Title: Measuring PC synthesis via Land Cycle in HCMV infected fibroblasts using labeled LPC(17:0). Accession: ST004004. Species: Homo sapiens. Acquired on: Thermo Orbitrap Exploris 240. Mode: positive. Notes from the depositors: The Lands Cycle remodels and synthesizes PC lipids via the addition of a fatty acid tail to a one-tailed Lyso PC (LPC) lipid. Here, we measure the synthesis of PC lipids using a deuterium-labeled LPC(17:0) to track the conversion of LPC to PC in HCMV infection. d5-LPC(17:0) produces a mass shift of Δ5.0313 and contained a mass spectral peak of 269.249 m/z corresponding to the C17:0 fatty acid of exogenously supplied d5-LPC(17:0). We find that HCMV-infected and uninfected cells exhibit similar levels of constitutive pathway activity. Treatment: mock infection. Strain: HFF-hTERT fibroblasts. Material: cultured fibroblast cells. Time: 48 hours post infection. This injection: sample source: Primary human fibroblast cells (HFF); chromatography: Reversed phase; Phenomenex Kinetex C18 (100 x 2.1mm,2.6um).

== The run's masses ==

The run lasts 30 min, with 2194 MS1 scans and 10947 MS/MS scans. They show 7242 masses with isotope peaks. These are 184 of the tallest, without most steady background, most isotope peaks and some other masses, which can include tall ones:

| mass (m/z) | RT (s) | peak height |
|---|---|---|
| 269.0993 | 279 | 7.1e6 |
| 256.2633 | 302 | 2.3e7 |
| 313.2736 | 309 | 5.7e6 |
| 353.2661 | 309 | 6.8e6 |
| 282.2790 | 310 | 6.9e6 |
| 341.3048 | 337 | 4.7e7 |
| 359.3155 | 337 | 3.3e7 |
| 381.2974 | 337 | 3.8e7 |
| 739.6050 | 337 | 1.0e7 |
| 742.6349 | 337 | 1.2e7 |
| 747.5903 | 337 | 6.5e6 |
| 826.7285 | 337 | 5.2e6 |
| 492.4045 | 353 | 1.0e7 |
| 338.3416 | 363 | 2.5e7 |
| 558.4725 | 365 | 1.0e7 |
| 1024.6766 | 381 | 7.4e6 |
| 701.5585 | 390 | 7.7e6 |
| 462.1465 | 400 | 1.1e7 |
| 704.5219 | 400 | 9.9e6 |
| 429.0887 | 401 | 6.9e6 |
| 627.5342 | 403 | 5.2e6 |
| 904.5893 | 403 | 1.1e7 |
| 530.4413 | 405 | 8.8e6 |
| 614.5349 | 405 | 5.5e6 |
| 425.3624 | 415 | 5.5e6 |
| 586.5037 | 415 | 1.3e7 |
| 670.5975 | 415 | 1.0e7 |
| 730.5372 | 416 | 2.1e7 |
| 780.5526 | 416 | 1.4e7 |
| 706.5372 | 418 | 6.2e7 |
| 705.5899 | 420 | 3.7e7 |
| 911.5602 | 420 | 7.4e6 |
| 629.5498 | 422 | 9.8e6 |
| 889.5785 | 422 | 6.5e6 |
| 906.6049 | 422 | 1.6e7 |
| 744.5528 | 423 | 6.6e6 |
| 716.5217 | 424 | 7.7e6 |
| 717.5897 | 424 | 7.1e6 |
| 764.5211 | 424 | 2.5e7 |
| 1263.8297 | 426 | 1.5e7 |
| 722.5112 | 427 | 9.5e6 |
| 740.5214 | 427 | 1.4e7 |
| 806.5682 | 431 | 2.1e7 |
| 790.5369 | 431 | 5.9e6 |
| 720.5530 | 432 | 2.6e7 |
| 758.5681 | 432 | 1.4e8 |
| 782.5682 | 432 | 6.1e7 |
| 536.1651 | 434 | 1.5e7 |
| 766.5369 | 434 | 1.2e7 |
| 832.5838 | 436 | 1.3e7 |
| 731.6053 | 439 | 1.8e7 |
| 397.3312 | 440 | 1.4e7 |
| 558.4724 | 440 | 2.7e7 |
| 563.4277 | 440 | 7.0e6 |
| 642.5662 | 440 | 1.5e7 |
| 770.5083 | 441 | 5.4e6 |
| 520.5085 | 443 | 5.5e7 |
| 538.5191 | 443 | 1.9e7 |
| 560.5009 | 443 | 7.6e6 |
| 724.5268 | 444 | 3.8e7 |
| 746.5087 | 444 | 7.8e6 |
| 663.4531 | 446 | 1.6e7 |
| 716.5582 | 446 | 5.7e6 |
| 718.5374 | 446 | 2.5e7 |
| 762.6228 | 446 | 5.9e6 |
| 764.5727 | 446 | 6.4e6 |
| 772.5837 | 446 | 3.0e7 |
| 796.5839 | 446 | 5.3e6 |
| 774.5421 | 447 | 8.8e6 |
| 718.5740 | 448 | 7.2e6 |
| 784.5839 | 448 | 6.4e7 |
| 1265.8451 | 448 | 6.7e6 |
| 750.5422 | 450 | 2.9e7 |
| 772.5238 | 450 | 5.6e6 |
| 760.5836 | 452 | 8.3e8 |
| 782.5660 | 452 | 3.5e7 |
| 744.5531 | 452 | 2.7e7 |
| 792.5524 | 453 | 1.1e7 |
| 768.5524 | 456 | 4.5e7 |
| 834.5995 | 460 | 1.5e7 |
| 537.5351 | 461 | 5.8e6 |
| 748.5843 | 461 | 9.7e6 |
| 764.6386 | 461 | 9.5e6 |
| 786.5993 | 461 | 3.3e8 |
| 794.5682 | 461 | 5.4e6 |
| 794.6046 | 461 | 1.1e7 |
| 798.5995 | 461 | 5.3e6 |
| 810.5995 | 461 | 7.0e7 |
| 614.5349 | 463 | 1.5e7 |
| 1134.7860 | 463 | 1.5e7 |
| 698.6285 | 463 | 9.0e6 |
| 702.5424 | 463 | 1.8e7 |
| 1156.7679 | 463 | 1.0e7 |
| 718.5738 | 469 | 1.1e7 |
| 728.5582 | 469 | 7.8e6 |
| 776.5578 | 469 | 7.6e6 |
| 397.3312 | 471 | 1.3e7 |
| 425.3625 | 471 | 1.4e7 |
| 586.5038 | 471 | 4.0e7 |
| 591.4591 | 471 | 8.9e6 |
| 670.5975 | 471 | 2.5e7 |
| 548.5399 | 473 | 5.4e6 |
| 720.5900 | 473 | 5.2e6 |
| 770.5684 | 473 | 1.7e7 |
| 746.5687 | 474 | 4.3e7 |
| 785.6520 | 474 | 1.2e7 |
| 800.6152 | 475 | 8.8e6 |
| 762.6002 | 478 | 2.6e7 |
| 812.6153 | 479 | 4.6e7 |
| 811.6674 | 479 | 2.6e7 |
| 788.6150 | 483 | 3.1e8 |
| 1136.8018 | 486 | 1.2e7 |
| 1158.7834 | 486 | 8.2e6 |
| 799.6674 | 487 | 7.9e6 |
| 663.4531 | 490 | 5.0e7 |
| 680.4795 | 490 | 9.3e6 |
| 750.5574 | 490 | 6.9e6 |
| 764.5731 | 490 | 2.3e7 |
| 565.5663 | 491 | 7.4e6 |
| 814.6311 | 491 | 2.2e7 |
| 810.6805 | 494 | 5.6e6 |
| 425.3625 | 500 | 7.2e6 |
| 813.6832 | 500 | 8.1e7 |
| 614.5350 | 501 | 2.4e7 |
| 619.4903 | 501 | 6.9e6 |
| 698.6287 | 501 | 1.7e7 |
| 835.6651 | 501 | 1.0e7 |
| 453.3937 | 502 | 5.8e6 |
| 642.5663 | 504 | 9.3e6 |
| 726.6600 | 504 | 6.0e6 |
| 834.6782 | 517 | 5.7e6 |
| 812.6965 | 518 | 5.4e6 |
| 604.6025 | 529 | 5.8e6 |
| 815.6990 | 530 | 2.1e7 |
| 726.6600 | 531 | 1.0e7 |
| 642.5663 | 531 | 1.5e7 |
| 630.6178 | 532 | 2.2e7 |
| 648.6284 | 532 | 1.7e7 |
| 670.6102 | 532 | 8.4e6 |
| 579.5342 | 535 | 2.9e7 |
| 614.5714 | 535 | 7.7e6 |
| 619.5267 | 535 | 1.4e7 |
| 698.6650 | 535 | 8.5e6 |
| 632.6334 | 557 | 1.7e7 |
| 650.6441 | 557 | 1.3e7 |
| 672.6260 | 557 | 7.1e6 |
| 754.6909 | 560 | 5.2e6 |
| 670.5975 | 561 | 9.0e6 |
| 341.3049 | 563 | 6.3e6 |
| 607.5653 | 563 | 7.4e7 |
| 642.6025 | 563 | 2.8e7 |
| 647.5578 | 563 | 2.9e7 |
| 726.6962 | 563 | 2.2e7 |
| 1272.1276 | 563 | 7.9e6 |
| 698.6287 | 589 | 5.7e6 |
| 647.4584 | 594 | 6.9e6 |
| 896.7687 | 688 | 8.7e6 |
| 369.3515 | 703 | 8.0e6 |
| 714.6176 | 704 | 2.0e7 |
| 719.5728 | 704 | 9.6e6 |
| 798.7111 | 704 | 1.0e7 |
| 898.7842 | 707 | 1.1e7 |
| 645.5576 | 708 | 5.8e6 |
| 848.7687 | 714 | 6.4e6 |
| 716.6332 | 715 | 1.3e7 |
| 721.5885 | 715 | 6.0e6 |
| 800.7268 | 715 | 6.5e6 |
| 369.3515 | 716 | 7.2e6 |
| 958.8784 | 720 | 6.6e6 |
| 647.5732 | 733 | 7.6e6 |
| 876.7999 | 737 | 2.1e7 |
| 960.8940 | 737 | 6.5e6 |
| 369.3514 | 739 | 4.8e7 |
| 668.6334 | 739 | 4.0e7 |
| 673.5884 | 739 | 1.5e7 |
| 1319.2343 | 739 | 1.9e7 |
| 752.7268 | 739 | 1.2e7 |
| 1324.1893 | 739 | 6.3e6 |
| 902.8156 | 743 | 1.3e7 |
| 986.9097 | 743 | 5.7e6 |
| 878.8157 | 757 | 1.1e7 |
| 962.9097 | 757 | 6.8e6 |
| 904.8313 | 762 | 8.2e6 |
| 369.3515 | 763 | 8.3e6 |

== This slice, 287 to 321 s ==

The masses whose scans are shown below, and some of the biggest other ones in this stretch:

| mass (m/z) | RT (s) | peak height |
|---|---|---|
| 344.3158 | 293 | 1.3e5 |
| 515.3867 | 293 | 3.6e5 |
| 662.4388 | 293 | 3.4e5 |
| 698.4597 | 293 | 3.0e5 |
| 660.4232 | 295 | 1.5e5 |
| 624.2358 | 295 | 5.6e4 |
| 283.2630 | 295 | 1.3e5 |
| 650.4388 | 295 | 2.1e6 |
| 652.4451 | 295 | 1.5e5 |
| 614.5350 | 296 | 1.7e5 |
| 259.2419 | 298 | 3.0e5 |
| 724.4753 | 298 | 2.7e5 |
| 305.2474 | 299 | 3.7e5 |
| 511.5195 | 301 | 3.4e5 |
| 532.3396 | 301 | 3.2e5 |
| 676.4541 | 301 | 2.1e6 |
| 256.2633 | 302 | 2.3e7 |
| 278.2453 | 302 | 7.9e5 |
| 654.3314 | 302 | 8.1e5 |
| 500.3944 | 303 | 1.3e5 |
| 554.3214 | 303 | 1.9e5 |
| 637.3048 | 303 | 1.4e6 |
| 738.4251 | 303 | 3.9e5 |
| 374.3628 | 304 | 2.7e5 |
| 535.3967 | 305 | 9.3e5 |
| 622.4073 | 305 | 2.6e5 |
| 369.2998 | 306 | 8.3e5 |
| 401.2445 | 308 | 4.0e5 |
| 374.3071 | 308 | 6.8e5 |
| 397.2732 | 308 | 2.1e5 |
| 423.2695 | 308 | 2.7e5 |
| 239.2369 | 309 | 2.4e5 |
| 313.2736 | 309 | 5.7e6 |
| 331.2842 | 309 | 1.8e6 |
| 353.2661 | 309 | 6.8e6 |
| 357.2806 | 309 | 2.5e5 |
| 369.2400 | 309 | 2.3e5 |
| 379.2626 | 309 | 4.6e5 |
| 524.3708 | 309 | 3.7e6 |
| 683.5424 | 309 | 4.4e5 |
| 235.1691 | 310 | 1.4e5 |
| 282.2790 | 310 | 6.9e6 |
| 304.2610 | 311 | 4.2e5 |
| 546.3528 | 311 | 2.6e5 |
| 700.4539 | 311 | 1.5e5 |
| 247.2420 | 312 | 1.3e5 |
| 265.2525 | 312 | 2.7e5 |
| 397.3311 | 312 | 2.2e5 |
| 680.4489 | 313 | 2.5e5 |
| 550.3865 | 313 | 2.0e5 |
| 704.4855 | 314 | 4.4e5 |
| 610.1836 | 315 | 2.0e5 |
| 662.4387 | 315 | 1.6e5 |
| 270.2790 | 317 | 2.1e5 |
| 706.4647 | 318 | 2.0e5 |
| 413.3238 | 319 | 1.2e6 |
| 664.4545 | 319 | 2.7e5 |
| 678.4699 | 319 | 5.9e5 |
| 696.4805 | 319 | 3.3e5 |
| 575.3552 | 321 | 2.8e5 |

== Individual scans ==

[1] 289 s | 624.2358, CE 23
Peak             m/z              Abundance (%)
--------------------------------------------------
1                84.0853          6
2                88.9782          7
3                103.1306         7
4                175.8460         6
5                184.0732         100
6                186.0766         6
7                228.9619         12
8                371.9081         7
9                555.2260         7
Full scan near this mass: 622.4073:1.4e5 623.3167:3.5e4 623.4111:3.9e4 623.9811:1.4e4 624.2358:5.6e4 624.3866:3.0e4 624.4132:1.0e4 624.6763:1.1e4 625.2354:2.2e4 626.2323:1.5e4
Ranked ion formulas (unconfirmed): C33H39NO9P+, score 0.20. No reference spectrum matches. The spectrum may be mixed.

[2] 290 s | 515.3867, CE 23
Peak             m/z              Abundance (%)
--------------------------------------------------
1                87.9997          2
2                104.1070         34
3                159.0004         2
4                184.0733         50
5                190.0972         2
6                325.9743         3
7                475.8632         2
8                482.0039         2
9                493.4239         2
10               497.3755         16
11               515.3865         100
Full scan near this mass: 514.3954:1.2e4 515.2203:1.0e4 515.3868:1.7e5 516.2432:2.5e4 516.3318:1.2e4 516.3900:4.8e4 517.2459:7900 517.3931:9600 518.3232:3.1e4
Losses from the precursor: H2O to 497.3755. No confident formula. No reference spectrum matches.

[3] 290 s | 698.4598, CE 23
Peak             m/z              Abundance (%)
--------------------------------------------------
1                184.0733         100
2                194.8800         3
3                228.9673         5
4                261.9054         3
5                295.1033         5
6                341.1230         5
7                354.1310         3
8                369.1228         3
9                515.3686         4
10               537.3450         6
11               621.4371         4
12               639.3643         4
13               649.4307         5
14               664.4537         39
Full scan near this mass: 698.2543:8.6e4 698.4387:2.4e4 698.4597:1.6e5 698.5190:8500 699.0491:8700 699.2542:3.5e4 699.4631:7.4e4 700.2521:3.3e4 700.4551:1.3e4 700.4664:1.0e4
Best ion formula, uncertain: C34H69NO11P+. This ion alone may not settle the call.
Peak formulas, by exact mass: 184.0733 C5H15NO4P+; 341.1230 C16H21O8+

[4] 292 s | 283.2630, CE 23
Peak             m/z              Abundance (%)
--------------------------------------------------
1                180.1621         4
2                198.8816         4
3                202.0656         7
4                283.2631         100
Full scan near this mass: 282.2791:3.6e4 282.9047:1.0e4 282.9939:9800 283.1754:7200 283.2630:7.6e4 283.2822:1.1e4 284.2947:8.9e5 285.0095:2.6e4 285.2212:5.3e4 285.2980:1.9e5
Best ion formula, uncertain: C18H35O2+.

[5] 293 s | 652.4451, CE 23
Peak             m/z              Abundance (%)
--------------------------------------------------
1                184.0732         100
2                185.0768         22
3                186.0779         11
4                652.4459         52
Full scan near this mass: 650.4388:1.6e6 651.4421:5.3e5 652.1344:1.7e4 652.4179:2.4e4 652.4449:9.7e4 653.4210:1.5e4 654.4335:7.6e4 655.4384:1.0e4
Likely the lipid PS O-27:1 (C33H64NO9P, [M+H]+). The selected precursor is its M+2 isotope peak.

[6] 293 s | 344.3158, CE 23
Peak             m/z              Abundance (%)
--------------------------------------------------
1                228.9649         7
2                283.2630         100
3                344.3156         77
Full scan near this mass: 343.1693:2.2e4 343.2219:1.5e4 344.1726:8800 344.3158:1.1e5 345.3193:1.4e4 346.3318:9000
The ion is C20H42NO3+.
Peak formulas, by exact mass: 283.2630 C18H35O2+ (C2H7NO lost); 344.3156 C20H42NO3+ (precursor)

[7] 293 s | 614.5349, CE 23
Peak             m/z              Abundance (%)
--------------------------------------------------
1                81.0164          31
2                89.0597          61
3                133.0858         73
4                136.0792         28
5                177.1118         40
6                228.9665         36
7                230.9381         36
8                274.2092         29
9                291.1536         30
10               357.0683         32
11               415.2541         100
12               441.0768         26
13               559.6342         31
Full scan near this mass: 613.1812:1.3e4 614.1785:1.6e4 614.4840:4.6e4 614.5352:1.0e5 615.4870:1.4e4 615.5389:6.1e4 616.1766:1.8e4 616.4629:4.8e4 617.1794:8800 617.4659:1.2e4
The ion is C36H72NO6+. This scan alone may not settle the call. Some main peaks are unassigned, so the spectrum may be mixed.

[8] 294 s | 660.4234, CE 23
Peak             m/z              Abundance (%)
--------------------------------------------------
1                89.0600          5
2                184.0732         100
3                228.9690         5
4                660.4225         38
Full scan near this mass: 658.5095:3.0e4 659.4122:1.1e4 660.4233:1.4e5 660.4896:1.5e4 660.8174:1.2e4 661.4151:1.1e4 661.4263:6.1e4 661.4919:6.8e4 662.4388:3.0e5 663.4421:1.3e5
Tentatively the lipid PS O-28:3 (C34H62NO9P, [M+H]+). This scan alone may not settle the call.
Peak formulas, by exact mass: 184.0732 C5H15NO4P+; 660.4225 C34H63NO9P+ (precursor)

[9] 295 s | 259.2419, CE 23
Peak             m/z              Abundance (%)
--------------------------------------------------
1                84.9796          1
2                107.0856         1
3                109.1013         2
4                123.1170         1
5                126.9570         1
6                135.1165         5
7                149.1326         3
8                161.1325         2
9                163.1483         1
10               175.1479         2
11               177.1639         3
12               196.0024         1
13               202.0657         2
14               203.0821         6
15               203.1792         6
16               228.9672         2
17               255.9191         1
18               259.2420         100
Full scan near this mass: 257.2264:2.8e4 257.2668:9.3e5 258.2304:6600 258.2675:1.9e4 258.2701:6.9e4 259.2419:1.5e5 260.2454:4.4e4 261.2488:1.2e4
The ion is C19H31+.
Peak formulas, by exact mass: 107.0856 C8H11+; 109.1013 C8H13+; 123.1170 C9H15+; 135.1165 C10H15+; 149.1326 C11H17+; 161.1325 C12H17+ (C7H14 lost); 163.1483 C12H19+ (C7H12 lost); 175.1479 C13H19+ (C6H12 lost); 177.1639 C13H21+ (C6H10 lost); 203.1792 C15H23+ (C4H8 lost); 259.2420 C19H31+ (precursor)

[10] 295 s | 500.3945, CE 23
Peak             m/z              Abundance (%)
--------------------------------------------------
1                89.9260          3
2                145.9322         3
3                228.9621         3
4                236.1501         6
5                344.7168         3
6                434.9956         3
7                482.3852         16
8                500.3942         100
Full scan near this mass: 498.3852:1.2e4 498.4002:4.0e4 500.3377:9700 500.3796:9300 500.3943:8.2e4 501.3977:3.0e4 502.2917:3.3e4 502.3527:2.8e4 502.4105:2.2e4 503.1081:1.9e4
Best ion formula, uncertain: C28H54NO6+.
Peak formulas, by exact mass: 236.1501 C10H22NO5+; 482.3852 C28H52NO5+ (H2O lost); 500.3942 C28H54NO6+ (precursor)

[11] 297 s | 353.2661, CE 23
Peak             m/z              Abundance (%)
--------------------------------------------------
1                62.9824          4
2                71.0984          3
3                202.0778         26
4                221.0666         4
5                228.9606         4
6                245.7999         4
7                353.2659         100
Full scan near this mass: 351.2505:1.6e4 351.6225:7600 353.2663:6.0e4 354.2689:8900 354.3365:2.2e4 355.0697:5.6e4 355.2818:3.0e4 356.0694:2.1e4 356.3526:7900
Best ion formula, uncertain: C19H38NaO4+. This ion alone may not settle the call.

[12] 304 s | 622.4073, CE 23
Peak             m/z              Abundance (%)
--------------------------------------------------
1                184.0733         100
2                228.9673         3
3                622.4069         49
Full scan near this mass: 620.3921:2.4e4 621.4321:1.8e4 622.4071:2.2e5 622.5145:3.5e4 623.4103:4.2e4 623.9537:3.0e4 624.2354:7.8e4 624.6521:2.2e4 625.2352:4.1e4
The ion is C31H61NO9P+.
Peak formulas, by exact mass: 184.0733 C5H15NO4P+; 622.4069 C31H61NO9P+ (precursor)

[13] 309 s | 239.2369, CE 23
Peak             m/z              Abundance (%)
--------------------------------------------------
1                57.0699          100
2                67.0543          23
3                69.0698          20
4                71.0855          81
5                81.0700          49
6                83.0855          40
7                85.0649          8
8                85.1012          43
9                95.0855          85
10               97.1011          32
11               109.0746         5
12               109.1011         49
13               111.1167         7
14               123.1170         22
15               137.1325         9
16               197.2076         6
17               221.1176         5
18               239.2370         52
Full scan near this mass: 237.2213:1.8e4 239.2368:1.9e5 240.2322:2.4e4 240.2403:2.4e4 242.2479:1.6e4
The ion is C16H31O+. Likely class: Fatty Acyls.
Peak formulas, by exact mass: 57.0699 C4H9+; 67.0543 C5H7+; 69.0698 C5H9+; 71.0855 C5H11+; 81.0700 C6H9+; 83.0855 C6H11+; 85.0649 C5H9O+; 85.1012 C6H13+; 95.0855 C7H11+; 97.1011 C7H13+; 109.1011 C8H13+; 111.1167 C8H15+; 123.1170 C9H15+; 137.1325 C10H17+; 239.2370 C16H31O+ (precursor)

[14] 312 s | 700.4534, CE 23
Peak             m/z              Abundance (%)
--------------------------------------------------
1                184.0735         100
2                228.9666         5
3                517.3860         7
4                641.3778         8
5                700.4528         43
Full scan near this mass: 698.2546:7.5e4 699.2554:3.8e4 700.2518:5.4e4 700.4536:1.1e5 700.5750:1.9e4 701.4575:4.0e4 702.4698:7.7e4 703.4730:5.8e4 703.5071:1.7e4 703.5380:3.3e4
Best ion formula, uncertain: C35H68NNaO9P+. This ion alone may not settle the call.
Peak formulas, by exact mass: 517.3860 C30H54NaO5+; 641.3778 C32H59NaO9P+ (C3H9N lost); 700.4528 C35H68NNaO9P+ (precursor)

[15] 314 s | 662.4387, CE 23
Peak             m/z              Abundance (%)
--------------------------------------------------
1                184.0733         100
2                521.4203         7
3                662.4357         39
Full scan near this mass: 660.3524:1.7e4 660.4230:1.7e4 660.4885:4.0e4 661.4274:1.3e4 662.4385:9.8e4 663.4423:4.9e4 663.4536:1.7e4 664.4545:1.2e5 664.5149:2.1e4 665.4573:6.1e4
Best ion formula, uncertain: C34H65NO9P+.
Peak formulas, by exact mass: 184.0733 C5H15NO4P+; 521.4203 C32H57O5+; 662.4357 C34H65NO9P+ (precursor)

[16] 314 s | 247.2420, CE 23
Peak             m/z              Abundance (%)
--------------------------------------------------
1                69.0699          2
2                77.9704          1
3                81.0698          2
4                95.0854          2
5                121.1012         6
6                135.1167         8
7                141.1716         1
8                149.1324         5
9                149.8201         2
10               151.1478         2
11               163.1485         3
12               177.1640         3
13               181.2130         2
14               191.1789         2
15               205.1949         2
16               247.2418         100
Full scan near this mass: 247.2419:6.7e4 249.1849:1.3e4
The ion is C18H31+.
Peak formulas, by exact mass: 69.0699 C5H9+; 81.0698 C6H9+; 95.0854 C7H11+; 121.1012 C9H13+; 135.1167 C10H15+; 149.1324 C11H17+ (C7H14 lost); 151.1478 C11H19+ (C7H12 lost); 163.1485 C12H19+ (C6H12 lost); 177.1640 C13H21+ (C5H10 lost); 191.1789 C14H23+ (C4H8 lost); 205.1949 C15H25+ (C3H6 lost); 247.2418 C18H31+ (precursor)

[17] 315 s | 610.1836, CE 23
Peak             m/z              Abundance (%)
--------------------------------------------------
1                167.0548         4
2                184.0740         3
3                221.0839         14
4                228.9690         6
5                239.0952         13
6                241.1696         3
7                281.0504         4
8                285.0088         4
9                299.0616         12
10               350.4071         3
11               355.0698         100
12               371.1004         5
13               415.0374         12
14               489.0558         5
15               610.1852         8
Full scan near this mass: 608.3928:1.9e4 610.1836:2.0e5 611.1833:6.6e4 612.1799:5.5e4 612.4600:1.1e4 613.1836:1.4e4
Reads as siloxane background ion.

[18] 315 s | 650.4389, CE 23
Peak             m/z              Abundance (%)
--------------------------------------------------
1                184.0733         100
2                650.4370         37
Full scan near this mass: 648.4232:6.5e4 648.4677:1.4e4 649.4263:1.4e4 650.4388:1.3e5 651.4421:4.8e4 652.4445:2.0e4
Tentatively the lipid PC 25:1;O (C33H64NO9P, [M+H]+).
Peak formulas, by exact mass: 184.0733 C5H15NO4P+; 650.4370 C33H65NO9P+ (precursor)

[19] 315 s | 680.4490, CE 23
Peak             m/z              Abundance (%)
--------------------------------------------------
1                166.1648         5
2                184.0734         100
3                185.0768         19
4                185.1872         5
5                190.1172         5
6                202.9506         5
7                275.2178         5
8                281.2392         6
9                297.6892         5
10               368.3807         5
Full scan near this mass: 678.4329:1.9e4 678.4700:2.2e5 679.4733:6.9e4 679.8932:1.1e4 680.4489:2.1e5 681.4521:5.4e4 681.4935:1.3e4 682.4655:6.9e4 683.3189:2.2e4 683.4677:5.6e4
Likely the lipid PS 28:0 (C34H66NO10P, [M+H]+).
Peak formulas, by exact mass: 184.0734 C5H15NO4P+

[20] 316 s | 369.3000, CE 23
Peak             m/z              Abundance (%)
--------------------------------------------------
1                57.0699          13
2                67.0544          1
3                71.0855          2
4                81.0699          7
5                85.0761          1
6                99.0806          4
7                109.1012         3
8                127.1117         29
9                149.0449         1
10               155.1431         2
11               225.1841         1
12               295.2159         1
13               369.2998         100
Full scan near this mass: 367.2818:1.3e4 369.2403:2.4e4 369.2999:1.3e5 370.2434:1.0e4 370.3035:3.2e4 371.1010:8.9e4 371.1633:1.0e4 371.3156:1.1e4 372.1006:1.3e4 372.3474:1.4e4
Best ion formula, uncertain: C22H41O4+.
Peak formulas, by exact mass: 57.0699 C4H9+; 71.0855 C5H11+; 81.0699 C6H9+; 99.0806 C6H11O+; 109.1012 C8H13+; 127.1117 C8H15O+; 155.1431 C10H19O+; 225.1841 C14H25O2+; 369.2998 C22H41O4+ (precursor)

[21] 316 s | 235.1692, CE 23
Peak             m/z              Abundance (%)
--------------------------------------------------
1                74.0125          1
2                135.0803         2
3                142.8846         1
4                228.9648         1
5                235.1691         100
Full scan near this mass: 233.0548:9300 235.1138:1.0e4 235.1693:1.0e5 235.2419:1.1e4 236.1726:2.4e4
Best ion formula, uncertain: C15H23O2+.

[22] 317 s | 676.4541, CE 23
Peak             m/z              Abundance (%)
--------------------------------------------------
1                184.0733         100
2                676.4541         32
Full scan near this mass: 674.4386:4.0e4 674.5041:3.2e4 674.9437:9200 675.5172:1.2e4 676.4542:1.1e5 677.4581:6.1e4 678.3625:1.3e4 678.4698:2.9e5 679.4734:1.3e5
Best ion formula, uncertain: C35H67NO9P+. Likely class: Glycerophospholipids.
Peak formulas, by exact mass: 184.0733 C5H15NO4P+; 676.4541 C35H67NO9P+ (precursor)

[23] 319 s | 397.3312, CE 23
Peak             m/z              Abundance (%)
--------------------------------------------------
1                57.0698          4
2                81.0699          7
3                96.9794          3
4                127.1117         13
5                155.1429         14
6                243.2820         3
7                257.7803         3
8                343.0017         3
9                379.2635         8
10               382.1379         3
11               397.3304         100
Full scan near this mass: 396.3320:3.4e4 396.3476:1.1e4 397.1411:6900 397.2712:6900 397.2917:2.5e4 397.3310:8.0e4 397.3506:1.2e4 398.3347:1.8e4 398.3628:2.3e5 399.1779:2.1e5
Best ion formula, uncertain: C24H45O4+.
Peak formulas, by exact mass: 57.0698 C4H9+; 81.0699 C6H9+; 127.1117 C8H15O+; 155.1429 C10H19O+; 397.3304 C24H45O4+ (precursor)

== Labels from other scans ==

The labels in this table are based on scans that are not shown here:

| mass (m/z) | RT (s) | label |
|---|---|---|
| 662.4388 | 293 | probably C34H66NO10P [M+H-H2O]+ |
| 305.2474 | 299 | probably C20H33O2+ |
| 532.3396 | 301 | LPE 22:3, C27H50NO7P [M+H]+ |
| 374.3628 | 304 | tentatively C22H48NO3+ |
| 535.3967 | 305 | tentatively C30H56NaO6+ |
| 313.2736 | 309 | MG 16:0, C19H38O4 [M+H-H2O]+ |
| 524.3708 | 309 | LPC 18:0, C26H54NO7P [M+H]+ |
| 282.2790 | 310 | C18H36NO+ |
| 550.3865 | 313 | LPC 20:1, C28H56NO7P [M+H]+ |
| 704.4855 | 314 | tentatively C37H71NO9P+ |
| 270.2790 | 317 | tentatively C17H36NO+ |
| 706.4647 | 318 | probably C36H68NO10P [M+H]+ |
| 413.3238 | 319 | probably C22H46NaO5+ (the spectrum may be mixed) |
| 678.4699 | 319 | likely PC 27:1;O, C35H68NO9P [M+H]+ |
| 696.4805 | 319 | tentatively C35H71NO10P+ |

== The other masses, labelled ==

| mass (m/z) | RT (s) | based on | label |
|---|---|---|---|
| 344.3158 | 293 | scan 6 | C20H42NO3+ |
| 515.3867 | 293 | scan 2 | unknown |
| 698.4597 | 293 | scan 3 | tentatively C34H69NO11P+ |
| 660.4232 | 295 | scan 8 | tentatively PS O-28:3, C34H62NO9P [M+H]+ |
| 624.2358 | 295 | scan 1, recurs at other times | unknown (perhaps background, or a peak's tail) |
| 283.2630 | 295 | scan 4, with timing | C18H35O2+, probably an in-source fragment of the molecule that gives 344.3158 (C20H42NO3+) |
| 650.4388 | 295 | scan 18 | tentatively PC 25:1;O, C33H64NO9P [M+H]+ |
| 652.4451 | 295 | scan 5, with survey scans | probably an isotope peak of 650.4388 |
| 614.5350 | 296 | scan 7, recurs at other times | probably C36H72NO6+ (the spectrum may be mixed) (perhaps background, or a peak's tail) |
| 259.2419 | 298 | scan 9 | C19H31+ |
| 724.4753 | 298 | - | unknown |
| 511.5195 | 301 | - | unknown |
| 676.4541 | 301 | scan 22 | tentatively C35H67NO9P+ |
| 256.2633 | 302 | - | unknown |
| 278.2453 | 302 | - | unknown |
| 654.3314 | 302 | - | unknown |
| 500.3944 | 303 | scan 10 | tentatively C28H54NO6+ |
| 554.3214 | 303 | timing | probably [M+Na]+ of the molecule that gives 532.3396 (LPE 22:3) |
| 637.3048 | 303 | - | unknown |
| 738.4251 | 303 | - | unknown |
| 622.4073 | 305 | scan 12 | C31H61NO9P+ |
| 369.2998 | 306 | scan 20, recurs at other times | tentatively C22H41O4+ (perhaps background, or a peak's tail) |
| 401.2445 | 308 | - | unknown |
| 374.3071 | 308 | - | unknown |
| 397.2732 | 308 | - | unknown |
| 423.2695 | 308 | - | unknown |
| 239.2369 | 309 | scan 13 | C16H31O+ |
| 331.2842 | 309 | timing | probably [M+H]+ of the molecule that gives 353.2661 (tentatively C19H38O4) |
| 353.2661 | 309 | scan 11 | tentatively C19H38NaO4+, which with 331.2842 and 369.2400 fits [M+Na]+ of C19H38O4 |
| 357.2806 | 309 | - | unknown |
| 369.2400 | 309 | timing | probably [M+K]+ of the molecule that gives 353.2661 (tentatively C19H38O4) |
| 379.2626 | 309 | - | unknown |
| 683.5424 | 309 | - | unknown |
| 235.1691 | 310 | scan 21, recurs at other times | tentatively C15H23O2+ (perhaps background, or a peak's tail) |
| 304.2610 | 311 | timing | probably [M+Na]+ of the molecule that gives 282.2790 (C18H35NO) |
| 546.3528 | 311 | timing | probably [M+Na]+ of the molecule that gives 524.3708 (LPC 18:0) |
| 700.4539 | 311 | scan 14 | tentatively C35H68NNaO9P+ |
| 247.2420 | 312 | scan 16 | C18H31+ |
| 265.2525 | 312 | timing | probably [M+H-NH3]+ of the molecule that gives 282.2790 (C18H35NO) |
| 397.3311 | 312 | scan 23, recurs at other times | tentatively C24H45O4+ (perhaps background, or a peak's tail) |
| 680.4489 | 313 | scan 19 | likely PS 28:0, C34H66NO10P [M+H]+ |
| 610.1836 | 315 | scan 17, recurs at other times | probably a siloxane background ion (perhaps background, or a peak's tail) |
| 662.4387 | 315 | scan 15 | tentatively C34H65NO9P+ |
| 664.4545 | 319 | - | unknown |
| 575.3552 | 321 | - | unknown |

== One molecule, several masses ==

- At 301 s, 2 masses probably come from one molecule, LPE 22:3 (C27H50NO7P): 532.3396 [M+H]+ and 554.3214 [M+Na]+.
- At 309 s, 2 masses probably come from one molecule, LPC 18:0 (C26H54NO7P): 524.3708 [M+H]+ and 546.3528 [M+Na]+.
- At 309 s, 3 masses probably come from one molecule, C19H38O4: 353.2661 [M+Na]+, 331.2842 [M+H]+ and 369.2400 [M+K]+.
- At 310 s, 3 masses probably come from one molecule, C18H35NO: 282.2790 [M+H]+, 304.2610 [M+Na]+ and 265.2525 [M+H-NH3]+.